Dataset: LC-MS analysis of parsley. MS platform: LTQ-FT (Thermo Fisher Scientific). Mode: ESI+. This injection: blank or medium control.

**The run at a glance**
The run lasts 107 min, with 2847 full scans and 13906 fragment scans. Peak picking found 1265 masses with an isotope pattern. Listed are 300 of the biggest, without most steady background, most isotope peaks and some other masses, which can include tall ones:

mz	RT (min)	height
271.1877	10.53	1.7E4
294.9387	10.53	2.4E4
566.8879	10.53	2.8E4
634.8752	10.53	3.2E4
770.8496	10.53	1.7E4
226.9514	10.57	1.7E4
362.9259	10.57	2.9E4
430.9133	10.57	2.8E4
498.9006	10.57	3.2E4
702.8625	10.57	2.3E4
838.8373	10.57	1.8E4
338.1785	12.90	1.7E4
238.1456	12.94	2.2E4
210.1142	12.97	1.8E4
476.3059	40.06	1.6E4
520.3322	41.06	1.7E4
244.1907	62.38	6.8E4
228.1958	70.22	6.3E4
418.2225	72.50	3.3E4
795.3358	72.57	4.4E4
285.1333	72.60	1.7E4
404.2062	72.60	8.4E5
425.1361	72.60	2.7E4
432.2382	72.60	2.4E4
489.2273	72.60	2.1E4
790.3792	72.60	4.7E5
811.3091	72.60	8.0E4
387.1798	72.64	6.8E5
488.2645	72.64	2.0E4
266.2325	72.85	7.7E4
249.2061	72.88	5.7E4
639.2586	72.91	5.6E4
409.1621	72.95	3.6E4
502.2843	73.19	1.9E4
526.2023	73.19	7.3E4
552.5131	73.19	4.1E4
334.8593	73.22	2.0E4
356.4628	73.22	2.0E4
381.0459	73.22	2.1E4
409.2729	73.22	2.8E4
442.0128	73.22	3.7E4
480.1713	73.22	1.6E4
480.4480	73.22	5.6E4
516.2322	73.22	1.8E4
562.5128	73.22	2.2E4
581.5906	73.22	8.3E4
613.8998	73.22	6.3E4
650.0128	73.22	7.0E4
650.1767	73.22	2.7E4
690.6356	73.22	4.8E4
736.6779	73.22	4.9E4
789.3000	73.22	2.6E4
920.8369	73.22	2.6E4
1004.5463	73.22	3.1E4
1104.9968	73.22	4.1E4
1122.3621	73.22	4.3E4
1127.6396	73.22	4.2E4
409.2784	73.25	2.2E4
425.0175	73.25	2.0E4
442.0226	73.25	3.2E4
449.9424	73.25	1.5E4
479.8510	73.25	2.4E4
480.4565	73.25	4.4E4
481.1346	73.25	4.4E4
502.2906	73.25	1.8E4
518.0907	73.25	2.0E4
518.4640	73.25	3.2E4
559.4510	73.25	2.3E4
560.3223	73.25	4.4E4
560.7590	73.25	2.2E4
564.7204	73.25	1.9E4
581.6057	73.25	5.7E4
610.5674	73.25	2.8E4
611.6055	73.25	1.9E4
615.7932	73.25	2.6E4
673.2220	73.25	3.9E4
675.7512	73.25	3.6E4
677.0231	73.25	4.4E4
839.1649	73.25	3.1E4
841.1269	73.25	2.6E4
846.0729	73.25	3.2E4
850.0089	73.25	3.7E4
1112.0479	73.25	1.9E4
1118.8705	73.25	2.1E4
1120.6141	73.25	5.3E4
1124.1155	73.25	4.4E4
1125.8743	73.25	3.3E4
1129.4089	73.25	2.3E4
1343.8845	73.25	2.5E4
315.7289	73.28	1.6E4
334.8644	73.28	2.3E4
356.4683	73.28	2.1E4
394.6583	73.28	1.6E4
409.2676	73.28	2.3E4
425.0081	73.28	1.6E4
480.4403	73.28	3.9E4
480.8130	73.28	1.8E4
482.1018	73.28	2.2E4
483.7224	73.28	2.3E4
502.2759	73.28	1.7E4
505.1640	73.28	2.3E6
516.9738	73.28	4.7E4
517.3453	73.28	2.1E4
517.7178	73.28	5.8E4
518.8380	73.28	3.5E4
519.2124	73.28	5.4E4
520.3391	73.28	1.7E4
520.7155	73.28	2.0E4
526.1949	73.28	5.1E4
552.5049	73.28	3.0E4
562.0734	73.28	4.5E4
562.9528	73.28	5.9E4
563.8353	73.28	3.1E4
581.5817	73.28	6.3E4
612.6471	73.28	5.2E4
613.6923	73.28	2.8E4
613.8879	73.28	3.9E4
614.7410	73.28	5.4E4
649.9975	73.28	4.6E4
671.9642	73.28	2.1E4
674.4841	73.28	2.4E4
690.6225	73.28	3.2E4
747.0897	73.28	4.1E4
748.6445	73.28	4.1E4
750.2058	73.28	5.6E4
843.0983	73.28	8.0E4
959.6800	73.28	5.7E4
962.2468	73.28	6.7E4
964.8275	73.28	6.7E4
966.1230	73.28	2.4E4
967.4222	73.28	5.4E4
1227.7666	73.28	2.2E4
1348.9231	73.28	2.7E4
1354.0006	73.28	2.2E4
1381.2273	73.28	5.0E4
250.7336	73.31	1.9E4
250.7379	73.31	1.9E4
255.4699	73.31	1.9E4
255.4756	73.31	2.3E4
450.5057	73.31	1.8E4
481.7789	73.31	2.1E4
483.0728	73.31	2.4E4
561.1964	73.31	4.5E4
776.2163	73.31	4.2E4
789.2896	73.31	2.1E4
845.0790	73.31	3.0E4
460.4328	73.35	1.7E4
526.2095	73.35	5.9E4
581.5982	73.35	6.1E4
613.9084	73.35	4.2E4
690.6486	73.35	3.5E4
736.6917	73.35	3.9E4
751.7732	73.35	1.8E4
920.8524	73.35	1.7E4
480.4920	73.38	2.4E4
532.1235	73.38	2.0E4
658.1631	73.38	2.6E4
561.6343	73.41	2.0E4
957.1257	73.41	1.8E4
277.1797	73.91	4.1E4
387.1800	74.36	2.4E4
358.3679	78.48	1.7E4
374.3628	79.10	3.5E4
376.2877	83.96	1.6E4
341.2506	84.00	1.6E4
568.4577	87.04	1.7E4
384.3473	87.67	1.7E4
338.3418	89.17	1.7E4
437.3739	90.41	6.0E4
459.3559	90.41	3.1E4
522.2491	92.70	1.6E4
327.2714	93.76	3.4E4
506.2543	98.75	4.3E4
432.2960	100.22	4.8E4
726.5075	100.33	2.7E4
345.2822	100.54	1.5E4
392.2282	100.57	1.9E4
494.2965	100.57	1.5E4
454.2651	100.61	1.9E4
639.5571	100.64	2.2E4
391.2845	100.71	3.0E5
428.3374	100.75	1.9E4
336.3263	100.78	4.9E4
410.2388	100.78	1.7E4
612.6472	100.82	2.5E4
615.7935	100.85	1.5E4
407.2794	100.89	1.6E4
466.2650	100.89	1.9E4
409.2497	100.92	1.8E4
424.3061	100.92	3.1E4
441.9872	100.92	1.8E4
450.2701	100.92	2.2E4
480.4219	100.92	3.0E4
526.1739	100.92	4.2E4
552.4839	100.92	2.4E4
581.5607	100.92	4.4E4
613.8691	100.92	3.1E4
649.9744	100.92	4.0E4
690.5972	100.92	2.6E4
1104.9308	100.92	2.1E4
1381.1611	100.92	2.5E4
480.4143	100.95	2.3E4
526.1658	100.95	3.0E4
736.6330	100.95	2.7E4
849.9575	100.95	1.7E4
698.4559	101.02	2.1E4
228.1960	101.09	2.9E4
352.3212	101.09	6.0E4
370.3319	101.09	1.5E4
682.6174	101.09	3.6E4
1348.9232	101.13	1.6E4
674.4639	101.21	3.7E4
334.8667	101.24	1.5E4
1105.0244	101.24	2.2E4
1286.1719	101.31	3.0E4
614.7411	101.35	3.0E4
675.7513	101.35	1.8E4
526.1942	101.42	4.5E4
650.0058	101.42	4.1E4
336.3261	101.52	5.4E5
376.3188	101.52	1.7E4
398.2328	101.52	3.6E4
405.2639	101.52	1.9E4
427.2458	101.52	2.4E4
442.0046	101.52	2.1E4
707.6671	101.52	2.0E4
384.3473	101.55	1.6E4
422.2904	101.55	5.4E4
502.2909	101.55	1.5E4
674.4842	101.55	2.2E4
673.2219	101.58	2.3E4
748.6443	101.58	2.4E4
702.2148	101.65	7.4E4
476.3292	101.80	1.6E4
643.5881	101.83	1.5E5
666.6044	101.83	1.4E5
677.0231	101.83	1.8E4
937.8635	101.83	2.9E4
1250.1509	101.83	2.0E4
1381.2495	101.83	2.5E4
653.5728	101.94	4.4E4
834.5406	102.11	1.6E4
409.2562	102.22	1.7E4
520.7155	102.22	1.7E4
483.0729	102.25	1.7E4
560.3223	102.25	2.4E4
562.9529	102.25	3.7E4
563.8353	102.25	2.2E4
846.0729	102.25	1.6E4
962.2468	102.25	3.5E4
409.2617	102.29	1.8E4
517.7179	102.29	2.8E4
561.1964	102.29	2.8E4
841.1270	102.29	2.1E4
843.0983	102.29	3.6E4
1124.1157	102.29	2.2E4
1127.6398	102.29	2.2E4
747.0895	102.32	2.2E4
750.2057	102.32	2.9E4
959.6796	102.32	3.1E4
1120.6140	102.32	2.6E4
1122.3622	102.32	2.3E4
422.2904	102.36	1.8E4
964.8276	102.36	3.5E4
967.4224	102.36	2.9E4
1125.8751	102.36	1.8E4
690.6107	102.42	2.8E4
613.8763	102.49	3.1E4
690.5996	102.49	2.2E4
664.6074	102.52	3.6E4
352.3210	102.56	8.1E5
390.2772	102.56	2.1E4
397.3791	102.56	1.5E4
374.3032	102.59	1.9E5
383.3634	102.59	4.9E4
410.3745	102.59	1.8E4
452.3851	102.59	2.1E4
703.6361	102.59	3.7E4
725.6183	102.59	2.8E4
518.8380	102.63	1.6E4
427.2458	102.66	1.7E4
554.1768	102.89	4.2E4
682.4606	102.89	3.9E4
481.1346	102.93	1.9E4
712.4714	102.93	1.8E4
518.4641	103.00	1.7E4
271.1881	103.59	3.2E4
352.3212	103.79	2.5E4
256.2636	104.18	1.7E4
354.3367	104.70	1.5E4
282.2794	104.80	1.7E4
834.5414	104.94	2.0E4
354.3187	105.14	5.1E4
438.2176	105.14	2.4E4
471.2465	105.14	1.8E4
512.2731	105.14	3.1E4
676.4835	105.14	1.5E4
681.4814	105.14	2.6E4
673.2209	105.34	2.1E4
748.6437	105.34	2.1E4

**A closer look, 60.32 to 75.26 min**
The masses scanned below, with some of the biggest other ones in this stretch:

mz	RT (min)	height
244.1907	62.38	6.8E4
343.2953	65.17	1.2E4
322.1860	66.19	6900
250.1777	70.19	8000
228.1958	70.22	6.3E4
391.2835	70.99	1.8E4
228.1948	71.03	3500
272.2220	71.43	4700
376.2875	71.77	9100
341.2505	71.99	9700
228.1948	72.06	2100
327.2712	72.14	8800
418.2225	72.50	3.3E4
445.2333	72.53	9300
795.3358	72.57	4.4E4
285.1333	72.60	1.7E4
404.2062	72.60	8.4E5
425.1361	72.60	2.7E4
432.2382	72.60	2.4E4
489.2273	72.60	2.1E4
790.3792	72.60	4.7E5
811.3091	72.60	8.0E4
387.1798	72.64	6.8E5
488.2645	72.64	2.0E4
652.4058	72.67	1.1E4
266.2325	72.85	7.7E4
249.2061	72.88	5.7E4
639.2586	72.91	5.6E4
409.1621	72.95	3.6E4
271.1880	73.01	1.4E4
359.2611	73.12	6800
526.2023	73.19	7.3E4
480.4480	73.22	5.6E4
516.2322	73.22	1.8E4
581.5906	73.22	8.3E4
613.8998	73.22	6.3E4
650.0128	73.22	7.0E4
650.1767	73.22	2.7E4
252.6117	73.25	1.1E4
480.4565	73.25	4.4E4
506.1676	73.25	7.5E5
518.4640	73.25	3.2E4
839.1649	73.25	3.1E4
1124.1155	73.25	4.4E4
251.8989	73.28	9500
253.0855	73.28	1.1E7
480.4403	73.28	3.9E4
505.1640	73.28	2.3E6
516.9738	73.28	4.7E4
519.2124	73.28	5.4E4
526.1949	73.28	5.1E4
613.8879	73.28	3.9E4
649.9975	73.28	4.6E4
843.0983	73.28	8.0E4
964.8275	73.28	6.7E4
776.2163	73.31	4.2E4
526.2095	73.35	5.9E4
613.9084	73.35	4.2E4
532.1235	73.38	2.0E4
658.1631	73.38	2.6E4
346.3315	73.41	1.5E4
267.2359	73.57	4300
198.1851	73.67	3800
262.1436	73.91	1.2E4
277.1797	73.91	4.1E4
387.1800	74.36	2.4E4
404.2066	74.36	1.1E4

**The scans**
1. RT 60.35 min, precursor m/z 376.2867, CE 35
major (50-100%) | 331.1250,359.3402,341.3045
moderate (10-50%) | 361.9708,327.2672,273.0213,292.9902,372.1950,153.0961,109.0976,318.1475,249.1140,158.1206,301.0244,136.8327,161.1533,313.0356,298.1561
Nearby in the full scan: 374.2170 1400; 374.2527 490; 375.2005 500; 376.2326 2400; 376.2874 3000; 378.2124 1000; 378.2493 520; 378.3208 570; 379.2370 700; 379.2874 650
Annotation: Unassigned.

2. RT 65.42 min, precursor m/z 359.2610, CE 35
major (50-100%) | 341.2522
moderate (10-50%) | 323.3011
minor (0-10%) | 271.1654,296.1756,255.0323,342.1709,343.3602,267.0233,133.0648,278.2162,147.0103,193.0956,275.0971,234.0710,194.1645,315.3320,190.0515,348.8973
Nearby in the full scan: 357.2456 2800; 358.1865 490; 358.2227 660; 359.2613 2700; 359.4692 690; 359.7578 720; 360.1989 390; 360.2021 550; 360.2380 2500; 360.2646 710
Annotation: Candidate ion formulas, none certain: C20H39O3S+ 0.23.

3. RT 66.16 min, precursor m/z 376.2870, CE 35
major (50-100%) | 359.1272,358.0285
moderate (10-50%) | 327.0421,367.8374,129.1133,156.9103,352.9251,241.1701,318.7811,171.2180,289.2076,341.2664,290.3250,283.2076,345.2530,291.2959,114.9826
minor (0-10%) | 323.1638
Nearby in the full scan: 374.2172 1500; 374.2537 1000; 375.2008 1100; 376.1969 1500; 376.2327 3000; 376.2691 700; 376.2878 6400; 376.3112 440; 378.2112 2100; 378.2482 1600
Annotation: No confident match or formula.

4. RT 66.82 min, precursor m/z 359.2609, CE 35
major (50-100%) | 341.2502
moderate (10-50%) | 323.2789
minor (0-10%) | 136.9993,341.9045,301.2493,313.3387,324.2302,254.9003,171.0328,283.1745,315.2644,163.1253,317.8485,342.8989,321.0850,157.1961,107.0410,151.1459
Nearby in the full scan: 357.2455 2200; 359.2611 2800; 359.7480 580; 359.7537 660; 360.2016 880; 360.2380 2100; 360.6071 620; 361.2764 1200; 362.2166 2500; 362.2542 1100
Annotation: Candidate ion formulas, none certain: C20H39O3S+ 0.11. Neutral losses: H2O to 341.2502.

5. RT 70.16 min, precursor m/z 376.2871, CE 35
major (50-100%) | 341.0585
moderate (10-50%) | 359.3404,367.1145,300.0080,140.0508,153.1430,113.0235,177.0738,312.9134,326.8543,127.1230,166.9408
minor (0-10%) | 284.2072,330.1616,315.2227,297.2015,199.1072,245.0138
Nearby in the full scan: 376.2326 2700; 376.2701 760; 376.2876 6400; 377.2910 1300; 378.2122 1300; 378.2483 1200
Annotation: No confident match or formula.

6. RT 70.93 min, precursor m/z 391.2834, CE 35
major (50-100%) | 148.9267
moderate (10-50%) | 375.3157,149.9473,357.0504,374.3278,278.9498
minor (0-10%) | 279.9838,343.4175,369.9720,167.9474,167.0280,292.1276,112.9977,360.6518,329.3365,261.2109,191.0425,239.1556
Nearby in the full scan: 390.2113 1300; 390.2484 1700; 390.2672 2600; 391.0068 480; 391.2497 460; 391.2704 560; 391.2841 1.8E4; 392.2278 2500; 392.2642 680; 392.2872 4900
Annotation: Ion formula probably C24H39O4+. This scan alone may not settle the call. Some main peaks are unassigned, so the spectrum may be mixed.

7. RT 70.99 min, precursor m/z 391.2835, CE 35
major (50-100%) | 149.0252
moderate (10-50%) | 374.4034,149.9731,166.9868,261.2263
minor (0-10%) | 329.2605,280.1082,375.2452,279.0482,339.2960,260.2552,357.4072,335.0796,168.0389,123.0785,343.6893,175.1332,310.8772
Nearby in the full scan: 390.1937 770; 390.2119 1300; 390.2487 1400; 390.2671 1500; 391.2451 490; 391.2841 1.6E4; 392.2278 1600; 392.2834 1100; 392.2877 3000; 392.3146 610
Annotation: Ion formula probably C24H39O4+. This scan alone may not settle the call. Some main peaks are unassigned, so the spectrum may be mixed.

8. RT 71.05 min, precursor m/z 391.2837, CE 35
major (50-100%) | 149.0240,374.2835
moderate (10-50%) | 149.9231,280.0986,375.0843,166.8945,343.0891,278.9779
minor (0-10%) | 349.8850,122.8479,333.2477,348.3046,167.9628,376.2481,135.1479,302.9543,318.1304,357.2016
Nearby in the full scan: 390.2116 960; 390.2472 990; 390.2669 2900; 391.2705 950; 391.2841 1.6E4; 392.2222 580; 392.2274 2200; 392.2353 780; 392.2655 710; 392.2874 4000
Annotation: Ion formula probably C24H39O4+.

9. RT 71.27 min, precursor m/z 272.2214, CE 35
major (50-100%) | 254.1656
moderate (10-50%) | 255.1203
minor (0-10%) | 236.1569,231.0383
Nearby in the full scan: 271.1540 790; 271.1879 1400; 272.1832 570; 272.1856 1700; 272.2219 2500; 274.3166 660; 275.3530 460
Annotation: Ion formula probably C15H30NO3+. Some main peaks are unassigned, so the spectrum may be mixed.

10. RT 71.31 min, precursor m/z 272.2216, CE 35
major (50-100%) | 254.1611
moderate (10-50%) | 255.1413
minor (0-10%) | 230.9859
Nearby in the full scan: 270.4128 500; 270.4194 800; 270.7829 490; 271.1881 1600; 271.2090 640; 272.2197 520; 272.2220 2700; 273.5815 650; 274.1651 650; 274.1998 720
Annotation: Ion formula probably C15H30NO3+. Some main peaks are unassigned, so the spectrum may be mixed.

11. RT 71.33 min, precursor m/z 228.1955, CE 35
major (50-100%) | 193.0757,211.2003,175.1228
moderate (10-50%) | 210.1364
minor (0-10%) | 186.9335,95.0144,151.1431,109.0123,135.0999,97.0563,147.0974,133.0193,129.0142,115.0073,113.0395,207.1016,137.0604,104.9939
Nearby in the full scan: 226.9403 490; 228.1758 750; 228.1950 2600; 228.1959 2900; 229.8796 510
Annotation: Ion formula probably C13H26NO2+. This scan alone may not settle the call. Some main peaks are unassigned, so the spectrum may be mixed. The spectrum may be mixed.

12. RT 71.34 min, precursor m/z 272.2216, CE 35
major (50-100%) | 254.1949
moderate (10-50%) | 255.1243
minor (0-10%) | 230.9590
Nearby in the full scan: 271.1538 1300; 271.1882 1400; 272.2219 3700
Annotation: Ion formula probably C15H30NO3+. Some main peaks are unassigned, so the spectrum may be mixed.

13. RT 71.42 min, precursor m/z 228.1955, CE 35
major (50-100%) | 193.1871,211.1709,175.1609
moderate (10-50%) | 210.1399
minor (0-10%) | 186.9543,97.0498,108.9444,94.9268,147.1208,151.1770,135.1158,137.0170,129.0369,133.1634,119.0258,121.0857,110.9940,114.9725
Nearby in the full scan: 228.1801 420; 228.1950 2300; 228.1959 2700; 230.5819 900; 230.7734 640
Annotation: Ion formula probably C13H26NO2+. Some main peaks are unassigned, so the spectrum may be mixed.

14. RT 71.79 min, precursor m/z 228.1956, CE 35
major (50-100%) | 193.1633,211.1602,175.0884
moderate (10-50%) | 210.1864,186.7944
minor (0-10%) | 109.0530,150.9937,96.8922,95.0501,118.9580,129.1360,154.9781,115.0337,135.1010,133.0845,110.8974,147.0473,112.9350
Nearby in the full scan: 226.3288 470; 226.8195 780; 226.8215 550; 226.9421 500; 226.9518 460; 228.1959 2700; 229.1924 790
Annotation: Ion formula probably C13H26NO2+. Some main peaks are unassigned, so the spectrum may be mixed.

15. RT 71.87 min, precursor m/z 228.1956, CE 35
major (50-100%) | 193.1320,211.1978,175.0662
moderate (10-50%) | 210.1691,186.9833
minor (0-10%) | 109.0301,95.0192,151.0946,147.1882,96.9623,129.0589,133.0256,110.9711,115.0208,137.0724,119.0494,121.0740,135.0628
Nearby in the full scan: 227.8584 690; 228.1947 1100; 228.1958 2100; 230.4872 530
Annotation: Ion formula probably C13H26NO2+. Some main peaks are unassigned, so the spectrum may be mixed.

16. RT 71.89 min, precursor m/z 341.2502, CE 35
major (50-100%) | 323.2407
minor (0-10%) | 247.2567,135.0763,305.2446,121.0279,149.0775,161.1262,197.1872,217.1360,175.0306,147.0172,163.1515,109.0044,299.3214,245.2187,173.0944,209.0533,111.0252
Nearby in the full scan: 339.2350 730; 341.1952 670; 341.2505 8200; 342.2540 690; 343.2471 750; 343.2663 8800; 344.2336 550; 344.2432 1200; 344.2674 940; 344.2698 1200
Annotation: Candidate ion formulas, none certain: C20H37O2S+ 0.20. Neutral losses: H2O to 323.2407.

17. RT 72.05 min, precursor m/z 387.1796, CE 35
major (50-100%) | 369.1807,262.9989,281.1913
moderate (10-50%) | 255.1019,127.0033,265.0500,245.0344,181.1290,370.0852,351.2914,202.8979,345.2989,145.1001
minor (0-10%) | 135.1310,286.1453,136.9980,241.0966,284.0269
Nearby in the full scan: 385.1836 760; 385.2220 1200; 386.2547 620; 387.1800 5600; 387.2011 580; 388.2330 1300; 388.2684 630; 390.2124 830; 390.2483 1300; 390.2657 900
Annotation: Ion formula probably C22H27O6+. Some main peaks are unassigned, so the spectrum may be mixed.

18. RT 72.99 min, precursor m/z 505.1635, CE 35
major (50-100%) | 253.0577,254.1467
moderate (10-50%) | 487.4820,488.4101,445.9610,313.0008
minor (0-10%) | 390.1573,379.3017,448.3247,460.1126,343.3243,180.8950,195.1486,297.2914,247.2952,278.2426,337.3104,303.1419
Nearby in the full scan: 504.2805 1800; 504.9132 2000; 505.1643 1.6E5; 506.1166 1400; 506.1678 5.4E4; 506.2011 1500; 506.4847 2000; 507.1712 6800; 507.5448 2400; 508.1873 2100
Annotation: Candidate ion formulas, none certain: C24H29N2O8S+ 0.14.

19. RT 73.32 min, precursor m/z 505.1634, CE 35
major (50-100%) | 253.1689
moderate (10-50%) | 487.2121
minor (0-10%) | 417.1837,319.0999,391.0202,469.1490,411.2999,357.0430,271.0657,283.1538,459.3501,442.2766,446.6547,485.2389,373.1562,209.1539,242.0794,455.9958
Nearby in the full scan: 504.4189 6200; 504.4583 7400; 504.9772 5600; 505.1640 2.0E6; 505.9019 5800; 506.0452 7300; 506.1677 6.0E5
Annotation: Candidate ion formulas, none certain: C24H29N2O8S+ 0.18.

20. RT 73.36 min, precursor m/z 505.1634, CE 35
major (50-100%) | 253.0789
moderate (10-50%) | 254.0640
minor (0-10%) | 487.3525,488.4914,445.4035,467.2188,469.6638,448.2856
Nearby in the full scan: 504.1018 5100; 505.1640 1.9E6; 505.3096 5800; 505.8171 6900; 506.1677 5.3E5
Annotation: Candidate ion formulas, none certain: C24H29N2O8S+ 0.32; C25H30O9P+ 0.13.

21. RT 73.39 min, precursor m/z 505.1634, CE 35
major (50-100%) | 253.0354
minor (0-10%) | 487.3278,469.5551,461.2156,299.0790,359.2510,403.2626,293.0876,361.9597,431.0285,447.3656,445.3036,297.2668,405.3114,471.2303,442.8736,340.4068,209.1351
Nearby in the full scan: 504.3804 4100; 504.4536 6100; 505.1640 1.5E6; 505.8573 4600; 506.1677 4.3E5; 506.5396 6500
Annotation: Candidate ion formulas, none certain: C24H29N2O8S+ 0.15.

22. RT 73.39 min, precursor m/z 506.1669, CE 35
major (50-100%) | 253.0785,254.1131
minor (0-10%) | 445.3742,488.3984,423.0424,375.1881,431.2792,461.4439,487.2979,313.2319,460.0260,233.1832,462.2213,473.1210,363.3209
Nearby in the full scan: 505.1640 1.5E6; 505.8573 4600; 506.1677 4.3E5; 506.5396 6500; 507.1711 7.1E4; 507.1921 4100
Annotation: Not annotated.

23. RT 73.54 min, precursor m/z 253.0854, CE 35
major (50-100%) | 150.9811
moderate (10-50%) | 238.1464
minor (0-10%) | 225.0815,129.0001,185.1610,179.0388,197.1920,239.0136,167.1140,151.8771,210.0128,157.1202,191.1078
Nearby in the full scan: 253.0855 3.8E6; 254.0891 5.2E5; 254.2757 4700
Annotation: Candidate ion formulas, none certain: C8H17N2O5S+ 0.09.

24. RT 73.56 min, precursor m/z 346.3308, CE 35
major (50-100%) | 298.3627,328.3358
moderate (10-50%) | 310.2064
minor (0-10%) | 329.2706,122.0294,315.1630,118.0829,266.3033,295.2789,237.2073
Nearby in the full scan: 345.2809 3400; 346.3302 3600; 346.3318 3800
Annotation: Ion formula probably C20H44NO3+. Some main peaks are unassigned, so the spectrum may be mixed.

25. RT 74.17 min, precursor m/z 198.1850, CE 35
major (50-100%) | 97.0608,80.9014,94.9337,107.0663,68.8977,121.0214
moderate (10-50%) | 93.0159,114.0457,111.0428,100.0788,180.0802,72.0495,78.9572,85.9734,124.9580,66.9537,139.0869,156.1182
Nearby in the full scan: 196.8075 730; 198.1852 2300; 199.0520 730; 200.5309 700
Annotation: Ion formula probably C12H24NO+. Some main peaks are unassigned, so the spectrum may be mixed.

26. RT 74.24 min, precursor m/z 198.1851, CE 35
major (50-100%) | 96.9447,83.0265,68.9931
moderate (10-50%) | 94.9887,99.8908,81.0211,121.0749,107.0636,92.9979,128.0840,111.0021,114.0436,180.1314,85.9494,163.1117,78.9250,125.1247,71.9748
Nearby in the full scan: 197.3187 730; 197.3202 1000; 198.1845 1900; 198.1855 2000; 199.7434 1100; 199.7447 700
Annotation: Ion formula probably C12H24NO+. This scan alone may not settle the call. Some main peaks are unassigned, so the spectrum may be mixed.

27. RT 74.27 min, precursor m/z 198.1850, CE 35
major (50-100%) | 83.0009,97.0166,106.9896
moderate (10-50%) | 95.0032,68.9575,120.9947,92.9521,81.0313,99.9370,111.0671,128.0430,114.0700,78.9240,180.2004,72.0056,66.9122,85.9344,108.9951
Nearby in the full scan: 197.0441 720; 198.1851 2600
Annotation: Ion formula probably C12H24NO+. Some main peaks are unassigned, so the spectrum may be mixed.

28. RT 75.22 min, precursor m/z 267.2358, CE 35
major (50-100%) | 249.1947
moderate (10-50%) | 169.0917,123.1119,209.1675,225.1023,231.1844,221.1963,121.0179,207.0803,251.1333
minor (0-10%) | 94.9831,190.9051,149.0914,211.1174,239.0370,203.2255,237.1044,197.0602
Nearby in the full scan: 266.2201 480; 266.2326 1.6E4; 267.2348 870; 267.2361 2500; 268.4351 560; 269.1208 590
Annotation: No annotation.

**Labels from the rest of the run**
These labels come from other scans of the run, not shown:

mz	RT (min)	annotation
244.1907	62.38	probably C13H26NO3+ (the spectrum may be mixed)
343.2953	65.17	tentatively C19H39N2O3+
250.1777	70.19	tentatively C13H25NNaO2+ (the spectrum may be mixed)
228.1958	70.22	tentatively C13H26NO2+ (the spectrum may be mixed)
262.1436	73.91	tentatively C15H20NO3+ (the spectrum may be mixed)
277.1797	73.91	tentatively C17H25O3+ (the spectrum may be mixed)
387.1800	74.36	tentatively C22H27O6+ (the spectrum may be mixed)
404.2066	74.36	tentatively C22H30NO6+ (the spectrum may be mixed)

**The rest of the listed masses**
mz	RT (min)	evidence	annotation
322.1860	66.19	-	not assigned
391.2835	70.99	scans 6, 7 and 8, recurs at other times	tentatively C24H39O4+ (the spectrum may be mixed) (perhaps background, or a peak's tail)
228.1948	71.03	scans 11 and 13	tentatively C13H26NO2+ (the spectrum may be mixed)
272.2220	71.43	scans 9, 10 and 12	tentatively C15H30NO3+ (the spectrum may be mixed)
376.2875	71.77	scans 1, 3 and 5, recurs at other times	not assigned (perhaps background, or a peak's tail)
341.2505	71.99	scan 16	not assigned
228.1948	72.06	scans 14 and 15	tentatively C13H26NO2+ (the spectrum may be mixed)
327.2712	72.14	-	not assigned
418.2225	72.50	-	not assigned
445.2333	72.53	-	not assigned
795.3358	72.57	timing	probably [2M+Na]+ of the molecule that gives 387.1798 (tentatively C22H26O6)
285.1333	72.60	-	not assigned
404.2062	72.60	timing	probably [M+NH4]+ of the molecule that gives 387.1798 (tentatively C22H26O6)
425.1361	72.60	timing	probably [M+K]+ of the molecule that gives 387.1798 (tentatively C22H26O6)
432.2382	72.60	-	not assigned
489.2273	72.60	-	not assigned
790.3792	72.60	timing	probably [2M+NH4]+ of the molecule that gives 387.1798 (tentatively C22H26O6)
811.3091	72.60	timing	probably [2M+K]+ of the molecule that gives 387.1798 (tentatively C22H26O6)
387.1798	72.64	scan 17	tentatively C22H27O6+ (the spectrum may be mixed), which with 404.2062, 425.1361, 795.3358, 790.3792 and 811.3091 fits [M+H]+ of C22H26O6
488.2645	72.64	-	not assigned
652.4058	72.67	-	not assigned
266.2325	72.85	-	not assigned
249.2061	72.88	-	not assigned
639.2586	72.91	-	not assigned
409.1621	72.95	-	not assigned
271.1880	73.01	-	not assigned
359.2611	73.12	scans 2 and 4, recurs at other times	not assigned (perhaps background, or a peak's tail)
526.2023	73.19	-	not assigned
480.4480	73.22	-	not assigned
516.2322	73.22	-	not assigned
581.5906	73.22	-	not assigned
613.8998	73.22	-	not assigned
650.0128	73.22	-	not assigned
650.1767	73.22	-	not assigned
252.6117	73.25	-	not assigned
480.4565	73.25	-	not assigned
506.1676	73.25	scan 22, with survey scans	probably an isotope peak of 505.1640
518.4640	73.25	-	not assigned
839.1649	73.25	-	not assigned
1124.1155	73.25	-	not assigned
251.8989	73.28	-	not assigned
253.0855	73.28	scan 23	not assigned
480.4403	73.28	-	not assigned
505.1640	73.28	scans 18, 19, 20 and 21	not assigned
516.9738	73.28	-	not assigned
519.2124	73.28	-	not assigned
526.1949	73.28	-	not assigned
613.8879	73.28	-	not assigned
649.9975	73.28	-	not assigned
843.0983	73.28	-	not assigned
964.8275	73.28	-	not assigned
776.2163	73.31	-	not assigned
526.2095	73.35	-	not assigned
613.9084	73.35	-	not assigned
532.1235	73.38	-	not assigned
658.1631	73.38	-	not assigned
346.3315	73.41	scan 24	tentatively C20H44NO3+ (the spectrum may be mixed)
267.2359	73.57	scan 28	not assigned
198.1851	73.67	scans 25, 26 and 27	tentatively C12H24NO+ (the spectrum may be mixed)

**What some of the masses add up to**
- At 72.64 min, 6 masses probably come from one molecule, C22H26O6: 387.1798 [M+H]+, 404.2062 [M+NH4]+, 425.1361 [M+K]+, 795.3358 [2M+Na]+, 790.3792 [2M+NH4]+ and 811.3091 [2M+K]+.